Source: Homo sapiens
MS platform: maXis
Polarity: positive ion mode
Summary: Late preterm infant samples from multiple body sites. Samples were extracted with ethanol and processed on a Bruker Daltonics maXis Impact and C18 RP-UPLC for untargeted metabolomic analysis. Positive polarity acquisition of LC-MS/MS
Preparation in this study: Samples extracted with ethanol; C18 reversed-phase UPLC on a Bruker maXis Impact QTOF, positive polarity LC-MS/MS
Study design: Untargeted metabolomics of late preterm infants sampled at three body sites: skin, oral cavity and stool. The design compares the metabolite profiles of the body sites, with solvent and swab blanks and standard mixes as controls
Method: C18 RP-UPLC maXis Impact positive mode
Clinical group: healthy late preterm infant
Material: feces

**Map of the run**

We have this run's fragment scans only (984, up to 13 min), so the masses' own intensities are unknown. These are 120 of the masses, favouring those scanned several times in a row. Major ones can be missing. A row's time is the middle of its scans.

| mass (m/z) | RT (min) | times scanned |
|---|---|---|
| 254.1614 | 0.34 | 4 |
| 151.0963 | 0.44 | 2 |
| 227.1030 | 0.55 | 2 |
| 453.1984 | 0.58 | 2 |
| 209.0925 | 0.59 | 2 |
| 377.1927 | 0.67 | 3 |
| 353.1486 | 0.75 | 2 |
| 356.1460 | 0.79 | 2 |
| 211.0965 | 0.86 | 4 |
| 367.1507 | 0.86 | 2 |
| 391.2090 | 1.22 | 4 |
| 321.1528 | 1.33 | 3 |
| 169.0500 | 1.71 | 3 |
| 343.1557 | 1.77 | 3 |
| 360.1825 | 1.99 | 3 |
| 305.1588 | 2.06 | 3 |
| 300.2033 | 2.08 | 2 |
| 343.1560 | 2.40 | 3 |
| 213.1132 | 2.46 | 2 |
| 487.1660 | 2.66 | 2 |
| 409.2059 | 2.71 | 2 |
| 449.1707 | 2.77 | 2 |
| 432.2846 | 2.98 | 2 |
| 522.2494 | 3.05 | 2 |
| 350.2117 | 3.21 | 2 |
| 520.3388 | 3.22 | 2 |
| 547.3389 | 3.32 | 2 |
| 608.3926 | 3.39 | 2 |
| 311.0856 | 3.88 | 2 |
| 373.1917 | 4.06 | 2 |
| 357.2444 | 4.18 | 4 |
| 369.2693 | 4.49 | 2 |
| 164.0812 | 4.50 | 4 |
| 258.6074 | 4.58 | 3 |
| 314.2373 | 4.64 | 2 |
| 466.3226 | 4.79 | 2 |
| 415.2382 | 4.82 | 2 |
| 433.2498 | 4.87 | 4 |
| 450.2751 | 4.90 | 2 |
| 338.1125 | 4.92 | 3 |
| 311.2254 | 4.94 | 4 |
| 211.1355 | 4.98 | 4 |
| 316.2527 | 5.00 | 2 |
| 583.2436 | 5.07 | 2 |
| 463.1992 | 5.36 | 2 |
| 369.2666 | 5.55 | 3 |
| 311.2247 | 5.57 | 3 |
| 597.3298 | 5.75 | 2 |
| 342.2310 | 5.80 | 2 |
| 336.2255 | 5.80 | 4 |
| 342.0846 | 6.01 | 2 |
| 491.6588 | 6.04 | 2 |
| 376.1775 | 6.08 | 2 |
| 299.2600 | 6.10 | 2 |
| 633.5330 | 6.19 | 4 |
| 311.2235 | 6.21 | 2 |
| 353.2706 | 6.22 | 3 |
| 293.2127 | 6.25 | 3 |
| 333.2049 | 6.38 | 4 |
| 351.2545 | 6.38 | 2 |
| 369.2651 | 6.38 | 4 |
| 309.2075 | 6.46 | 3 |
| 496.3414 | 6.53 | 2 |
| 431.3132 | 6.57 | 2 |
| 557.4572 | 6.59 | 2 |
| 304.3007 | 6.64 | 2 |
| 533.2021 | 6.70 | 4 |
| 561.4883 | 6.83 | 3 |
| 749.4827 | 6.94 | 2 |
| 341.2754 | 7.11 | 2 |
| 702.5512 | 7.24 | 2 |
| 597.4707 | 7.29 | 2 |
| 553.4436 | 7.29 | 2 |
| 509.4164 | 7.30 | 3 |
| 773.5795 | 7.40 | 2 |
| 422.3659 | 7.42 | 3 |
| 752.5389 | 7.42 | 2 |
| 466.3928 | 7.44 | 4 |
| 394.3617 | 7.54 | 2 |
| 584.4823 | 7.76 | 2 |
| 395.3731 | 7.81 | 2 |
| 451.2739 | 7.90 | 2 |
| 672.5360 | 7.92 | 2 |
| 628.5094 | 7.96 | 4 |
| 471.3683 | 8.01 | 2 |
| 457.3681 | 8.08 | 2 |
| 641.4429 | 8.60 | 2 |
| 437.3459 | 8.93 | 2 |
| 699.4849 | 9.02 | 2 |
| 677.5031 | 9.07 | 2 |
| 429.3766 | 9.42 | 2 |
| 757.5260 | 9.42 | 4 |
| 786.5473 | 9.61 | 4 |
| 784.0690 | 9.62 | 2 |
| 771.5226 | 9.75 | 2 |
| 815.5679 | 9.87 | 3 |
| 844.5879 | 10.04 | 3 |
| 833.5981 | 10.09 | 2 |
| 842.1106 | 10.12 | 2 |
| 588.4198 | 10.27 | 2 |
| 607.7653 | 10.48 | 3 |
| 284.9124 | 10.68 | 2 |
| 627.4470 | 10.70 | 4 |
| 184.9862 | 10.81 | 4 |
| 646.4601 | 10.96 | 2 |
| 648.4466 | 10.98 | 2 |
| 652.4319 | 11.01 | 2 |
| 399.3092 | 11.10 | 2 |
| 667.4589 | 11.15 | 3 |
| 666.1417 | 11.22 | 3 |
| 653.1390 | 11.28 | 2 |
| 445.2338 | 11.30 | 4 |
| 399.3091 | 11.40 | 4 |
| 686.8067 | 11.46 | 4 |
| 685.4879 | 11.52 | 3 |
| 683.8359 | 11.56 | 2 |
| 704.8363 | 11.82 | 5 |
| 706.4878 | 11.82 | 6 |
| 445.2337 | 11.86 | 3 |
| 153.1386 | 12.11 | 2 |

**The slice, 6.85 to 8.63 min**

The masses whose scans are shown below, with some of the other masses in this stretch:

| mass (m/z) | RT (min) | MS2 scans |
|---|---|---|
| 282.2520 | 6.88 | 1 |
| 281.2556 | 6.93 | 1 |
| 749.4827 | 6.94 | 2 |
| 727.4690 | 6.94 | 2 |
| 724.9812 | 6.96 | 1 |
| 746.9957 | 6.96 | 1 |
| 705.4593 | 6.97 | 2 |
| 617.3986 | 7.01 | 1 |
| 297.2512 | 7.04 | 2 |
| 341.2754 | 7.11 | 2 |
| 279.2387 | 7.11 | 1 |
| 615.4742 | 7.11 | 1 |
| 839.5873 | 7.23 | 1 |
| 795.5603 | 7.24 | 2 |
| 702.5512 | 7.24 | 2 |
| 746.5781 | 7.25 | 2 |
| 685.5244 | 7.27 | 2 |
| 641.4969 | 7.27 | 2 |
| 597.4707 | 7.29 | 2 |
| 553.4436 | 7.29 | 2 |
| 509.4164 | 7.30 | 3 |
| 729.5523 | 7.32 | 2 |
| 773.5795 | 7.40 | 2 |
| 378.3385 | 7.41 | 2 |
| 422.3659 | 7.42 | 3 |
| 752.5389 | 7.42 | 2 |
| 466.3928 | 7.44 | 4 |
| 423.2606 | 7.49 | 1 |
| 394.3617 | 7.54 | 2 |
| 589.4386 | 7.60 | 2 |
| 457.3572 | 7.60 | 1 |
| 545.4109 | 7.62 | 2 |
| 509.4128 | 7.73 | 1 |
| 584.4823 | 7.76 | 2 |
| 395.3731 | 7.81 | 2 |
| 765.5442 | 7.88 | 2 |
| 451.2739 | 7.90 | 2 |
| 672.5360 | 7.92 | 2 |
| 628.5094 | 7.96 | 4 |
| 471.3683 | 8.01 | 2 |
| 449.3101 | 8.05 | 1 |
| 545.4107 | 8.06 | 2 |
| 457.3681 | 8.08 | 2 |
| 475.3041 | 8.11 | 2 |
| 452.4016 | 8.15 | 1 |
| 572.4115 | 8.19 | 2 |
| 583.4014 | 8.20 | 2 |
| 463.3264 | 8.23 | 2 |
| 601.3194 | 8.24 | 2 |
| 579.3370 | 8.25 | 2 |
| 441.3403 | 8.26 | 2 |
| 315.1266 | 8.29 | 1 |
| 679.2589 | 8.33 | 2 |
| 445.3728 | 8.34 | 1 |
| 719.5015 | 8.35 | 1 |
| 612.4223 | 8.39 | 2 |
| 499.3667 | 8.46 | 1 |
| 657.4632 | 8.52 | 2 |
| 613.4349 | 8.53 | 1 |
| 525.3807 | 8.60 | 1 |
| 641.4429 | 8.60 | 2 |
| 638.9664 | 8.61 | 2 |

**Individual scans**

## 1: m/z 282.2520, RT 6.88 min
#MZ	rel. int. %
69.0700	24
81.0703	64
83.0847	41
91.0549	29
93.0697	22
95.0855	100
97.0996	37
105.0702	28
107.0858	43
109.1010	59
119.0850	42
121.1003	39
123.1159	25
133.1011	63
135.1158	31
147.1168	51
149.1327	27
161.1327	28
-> Tentative composition C18H33O2+. The selected precursor is its M+1 isotope peak.

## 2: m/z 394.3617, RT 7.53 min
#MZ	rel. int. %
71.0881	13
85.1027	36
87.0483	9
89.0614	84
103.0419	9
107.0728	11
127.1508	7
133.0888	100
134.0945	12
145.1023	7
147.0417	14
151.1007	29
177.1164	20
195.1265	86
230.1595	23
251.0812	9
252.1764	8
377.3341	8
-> Fragments with one fitting formula: 89.0614 C4H9O2+, 85.1027 C6H13+. Formula: undetermined. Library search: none.

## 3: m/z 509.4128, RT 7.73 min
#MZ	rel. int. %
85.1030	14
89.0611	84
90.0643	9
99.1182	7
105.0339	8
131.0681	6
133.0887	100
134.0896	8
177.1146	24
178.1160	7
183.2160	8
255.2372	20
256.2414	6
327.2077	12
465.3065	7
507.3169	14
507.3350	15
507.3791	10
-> Tentative composition C27H57O8+. This scan alone may not settle the call.

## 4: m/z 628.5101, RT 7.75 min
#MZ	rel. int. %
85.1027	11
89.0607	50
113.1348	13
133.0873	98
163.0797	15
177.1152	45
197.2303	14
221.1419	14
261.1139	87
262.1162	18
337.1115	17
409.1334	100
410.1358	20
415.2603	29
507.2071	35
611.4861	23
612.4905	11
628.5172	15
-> Tentative composition C32H70NO10+. This scan alone may not settle the call.

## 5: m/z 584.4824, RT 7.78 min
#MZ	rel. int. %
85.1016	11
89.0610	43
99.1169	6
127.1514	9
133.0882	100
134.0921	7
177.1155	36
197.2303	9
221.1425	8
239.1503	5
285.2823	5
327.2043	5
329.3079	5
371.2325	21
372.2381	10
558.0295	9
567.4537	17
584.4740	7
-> Tentative composition C30H66NO9+. This scan alone may not settle the call.
Peaks: m/z 85.1016 C6H13+; m/z 89.0610 C4H9O2+; m/z 99.1169 C7H15+; m/z 239.1503 C10H23O6+; m/z 285.2823 C18H37O2+; m/z 327.2043 C14H31O8+; m/z 371.2325 C16H35O9+; m/z 567.4537 C30H63O9+ (loss of NH3); m/z 584.4740 precursor

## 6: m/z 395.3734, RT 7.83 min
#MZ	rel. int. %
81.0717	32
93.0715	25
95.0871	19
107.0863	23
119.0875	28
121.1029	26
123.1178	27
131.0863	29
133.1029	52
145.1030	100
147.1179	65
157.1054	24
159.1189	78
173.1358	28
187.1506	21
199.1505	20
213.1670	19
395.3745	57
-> Fragments with one fitting formula: 123.1178 C9H15+, 121.1029 C9H13+, 107.0863 C8H11+, 95.0871 C7H11+, 93.0715 C7H9+, 81.0717 C6H9+. Candidate ion formulas, none certain: C29H47+ 0.14. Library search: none.

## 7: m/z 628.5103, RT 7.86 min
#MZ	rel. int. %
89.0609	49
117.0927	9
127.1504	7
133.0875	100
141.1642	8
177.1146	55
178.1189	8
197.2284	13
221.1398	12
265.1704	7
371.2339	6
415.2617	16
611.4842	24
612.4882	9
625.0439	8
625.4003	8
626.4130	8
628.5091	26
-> Neutral losses: NH3 to 611.4842. Fragments with one fitting formula: 141.1642 C10H21+, 89.0609 C4H9O2+. Formula: undetermined. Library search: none.

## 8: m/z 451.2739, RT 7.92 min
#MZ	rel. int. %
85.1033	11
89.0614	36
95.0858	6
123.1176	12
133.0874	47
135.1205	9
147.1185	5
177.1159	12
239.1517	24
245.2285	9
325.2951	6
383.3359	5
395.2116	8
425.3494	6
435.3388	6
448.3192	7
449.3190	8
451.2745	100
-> Neutral losses: C4H8 to 395.2116. Fragments with one fitting formula: 123.1176 C9H15+, 89.0614 C4H9O2+. Formula: undetermined. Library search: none.

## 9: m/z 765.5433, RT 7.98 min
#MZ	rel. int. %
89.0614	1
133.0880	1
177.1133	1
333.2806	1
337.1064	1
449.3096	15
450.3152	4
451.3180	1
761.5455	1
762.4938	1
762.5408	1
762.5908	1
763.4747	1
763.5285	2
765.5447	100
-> Tentative composition C42H79NaO8P+. This ion alone may not settle the call.

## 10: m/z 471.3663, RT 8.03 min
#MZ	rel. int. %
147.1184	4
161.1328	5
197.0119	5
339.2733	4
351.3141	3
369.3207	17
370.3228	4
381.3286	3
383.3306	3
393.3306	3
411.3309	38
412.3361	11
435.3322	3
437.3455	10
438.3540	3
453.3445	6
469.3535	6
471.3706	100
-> Formula: undetermined. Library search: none.

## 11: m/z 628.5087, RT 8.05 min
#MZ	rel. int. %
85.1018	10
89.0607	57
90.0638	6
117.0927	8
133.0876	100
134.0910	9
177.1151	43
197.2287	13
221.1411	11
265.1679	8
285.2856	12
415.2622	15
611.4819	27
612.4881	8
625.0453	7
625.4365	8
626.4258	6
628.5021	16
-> Tentative composition C32H70NO10+. This scan alone may not settle the call.
Peaks: m/z 85.1018 C6H13+; m/z 89.0607 C4H9O2+; m/z 117.0927 C6H13O2+; m/z 133.0876 C6H13O3+; m/z 197.2287 C14H29+; m/z 628.5021 precursor

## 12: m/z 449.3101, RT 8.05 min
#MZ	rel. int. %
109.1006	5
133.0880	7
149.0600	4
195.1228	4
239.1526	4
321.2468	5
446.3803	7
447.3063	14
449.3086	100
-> Tentative composition C28H42NaO3+. This ion alone may not settle the call.

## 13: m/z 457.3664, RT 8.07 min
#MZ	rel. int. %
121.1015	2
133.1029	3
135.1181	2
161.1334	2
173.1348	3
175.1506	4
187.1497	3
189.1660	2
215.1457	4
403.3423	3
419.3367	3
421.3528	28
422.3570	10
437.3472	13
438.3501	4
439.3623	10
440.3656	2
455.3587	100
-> Tentative composition C30H47O3+. The selected precursor is its M+2 isotope peak.

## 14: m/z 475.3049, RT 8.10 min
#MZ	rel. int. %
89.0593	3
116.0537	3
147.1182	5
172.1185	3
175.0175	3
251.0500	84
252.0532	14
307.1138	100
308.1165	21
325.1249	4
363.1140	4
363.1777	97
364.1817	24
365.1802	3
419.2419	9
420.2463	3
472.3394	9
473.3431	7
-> Ion formula C28H44O4P+; adduct and structure open. This scan alone may not settle the call. Some main peaks are unassigned, so the spectrum may be mixed.

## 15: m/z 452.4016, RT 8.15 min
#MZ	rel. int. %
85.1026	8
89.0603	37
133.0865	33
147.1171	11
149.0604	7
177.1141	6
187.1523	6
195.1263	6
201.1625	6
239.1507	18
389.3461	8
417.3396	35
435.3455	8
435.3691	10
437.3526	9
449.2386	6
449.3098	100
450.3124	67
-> Tentative composition C24H54NO6+. This scan alone may not settle the call. Some main peaks are unassigned, so the spectrum may be mixed.

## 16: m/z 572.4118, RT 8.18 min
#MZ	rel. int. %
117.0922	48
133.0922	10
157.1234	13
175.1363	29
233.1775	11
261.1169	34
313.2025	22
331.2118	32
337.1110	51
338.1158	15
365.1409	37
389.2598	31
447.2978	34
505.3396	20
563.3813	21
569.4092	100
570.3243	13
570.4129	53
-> Tentative composition C31H58NO8+. The call may need more than this one scan.

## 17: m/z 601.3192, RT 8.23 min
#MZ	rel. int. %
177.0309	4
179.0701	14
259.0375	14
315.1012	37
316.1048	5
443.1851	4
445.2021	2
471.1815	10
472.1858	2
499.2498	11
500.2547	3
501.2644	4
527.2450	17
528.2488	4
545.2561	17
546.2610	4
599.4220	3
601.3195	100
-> Tentative composition C28H51NaO10P+. This scan alone may not settle the call.

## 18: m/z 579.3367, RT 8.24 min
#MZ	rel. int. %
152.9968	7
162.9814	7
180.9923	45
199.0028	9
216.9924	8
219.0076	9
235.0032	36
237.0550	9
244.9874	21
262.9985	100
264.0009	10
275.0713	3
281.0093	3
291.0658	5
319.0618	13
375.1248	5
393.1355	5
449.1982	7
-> Tentative composition C28H52O10P+. This scan alone may not settle the call.

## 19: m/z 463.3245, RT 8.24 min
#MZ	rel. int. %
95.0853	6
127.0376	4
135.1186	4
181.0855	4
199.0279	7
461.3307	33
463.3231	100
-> Tentative composition C29H44NaO3+. This ion alone may not settle the call.

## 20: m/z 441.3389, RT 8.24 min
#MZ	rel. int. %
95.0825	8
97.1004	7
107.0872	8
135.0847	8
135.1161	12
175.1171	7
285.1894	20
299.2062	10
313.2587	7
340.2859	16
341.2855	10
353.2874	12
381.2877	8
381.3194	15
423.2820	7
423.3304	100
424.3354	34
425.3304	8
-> Likely formula C29H44O3 ([M+H]+, ion C29H45O3+).
Peaks: m/z 97.1004 C7H13+; m/z 107.0872 C8H11+; m/z 135.1161 C10H15+; m/z 341.2855 C24H37O+; m/z 353.2874 C25H37O+ (loss of C4H8O2); m/z 381.3194 C27H41O+ (loss of C2H4O2); m/z 423.3304 C29H43O2+ (loss of H2O)

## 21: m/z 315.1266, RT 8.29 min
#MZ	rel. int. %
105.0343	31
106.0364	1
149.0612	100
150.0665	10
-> [M+H]+ of C18H18O5; probably Diethylene glycol dibenzoate, O=C(OCCOCCOC(=O)c1ccccc1)c1ccccc1 or a near isomer.
Structure candidates for C18H18O5 [M+H]+, most likely first: Diethylene glycol dibenzoate, O=C(OCCOCCOC(=O)c1ccccc1)c1ccccc1: 45%; other: 55%
Peaks: m/z 105.0343 C7H5O+; m/z 149.0612 C9H9O2+

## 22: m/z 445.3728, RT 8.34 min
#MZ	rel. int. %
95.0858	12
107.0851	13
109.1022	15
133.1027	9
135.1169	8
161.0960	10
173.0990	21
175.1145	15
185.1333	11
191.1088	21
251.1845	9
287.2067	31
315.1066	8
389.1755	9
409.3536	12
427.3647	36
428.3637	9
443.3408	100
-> Ion formula C29H49O3+; adduct and structure open. This scan alone may not settle the call. Some main peaks are unassigned, so the spectrum may be mixed.

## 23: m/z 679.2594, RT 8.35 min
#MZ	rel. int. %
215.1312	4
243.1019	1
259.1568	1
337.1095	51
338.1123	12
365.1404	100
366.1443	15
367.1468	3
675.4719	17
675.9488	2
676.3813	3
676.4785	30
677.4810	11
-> Candidate ion formulas, none certain: C33H43O15+ 0.27. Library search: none.

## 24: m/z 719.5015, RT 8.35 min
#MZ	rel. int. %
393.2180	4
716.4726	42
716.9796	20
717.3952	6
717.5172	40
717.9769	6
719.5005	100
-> Tentative composition C36H72NaO12+. This ion alone may not settle the call.

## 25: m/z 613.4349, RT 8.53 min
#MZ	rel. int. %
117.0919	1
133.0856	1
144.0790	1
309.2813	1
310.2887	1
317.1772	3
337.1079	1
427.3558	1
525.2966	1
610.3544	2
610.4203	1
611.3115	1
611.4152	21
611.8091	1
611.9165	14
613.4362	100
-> Tentative composition C32H62NaO9+. This ion alone may not settle the call.

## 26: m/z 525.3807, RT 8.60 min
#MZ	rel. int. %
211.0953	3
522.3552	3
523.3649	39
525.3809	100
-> Tentative composition C28H54NaO7+. This scan alone may not settle the call.

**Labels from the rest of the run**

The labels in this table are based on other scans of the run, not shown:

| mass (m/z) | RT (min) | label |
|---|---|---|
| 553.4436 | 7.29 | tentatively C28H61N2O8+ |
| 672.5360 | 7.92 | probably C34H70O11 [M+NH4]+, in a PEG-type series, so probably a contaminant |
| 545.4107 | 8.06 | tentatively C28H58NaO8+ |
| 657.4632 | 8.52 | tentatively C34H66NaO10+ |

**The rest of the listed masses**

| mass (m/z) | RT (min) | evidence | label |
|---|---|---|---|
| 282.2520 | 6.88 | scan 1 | perhaps an isotope peak of C18H33O2+ |
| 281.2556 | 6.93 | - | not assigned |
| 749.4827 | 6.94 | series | likely an ethoxylated polymer, in a series 44.026 Da apart in neutral mass |
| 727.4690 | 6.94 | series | likely an ethoxylated polymer, in a series 44.026 Da apart in neutral mass |
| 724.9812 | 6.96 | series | likely an ethoxylated polymer, in a series 44.026 Da apart in neutral mass |
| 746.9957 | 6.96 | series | likely an ethoxylated polymer, in a series 44.026 Da apart in neutral mass |
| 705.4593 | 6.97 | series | likely an ethoxylated polymer, in a series 44.026 Da apart in neutral mass |
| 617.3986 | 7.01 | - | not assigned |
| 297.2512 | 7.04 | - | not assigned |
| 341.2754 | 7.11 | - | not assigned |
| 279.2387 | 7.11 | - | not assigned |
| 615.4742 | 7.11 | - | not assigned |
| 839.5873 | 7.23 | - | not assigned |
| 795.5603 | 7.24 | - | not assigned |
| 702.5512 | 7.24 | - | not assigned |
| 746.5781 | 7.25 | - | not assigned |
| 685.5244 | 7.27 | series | likely an ethoxylated polymer, in a series 44.026 Da apart in neutral mass |
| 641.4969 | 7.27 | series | likely an ethoxylated polymer, in a series 44.026 Da apart in neutral mass |
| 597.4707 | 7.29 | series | likely an ethoxylated polymer, in a series 44.026 Da apart in neutral mass |
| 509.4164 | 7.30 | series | likely an ethoxylated polymer, in a series 44.026 Da apart in neutral mass |
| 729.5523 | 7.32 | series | likely an ethoxylated polymer, in a series 44.026 Da apart in neutral mass |
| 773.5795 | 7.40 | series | likely an ethoxylated polymer, in a series 44.026 Da apart in neutral mass |
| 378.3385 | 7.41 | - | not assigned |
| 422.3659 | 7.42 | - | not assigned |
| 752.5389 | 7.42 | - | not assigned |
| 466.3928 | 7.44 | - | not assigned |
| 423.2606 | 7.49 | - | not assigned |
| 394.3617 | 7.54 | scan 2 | not assigned |
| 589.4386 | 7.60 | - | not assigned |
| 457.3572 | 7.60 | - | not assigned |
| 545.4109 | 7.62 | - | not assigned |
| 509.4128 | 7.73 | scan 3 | tentatively C27H57O8+ |
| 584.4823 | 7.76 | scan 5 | tentatively C30H66NO9+, in a PEG-type series, so probably a contaminant |
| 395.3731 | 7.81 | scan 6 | not assigned |
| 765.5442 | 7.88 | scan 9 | tentatively C42H79NaO8P+ |
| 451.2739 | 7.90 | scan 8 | not assigned |
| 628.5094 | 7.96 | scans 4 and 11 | tentatively C32H70NO10+, in a PEG-type series, so probably a contaminant |
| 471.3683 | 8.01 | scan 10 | not assigned |
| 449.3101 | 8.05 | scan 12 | tentatively C28H42NaO3+ |
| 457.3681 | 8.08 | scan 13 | perhaps an isotope peak of C30H47O3+ |
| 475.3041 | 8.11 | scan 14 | probably C28H44O4P+ (the spectrum may be mixed) |
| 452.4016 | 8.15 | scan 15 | tentatively C24H54NO6+ (the spectrum may be mixed) |
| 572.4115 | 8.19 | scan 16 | tentatively C31H58NO8+ |
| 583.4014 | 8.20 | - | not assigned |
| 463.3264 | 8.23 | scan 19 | tentatively C29H44NaO3+ |
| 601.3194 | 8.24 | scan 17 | tentatively C28H51NaO10P+ |
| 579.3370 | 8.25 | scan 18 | tentatively C28H52O10P+ |
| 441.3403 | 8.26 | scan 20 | probably C29H44O3 [M+H]+ |
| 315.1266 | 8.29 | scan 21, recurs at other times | likely Diethylene glycol dibenzoate or an isomer, C18H18O5 [M+H]+, usually a lab contaminant (perhaps background, or a peak's tail) |
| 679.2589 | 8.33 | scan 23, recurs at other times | not assigned (perhaps background, or a peak's tail) |
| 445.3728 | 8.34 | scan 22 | probably C29H49O3+ (the spectrum may be mixed) |
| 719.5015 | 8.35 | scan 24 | tentatively C36H72NaO12+ |
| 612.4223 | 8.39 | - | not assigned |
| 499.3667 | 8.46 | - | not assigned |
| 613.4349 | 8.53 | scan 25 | tentatively C32H62NaO9+ |
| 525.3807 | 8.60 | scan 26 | tentatively C28H54NaO7+ |
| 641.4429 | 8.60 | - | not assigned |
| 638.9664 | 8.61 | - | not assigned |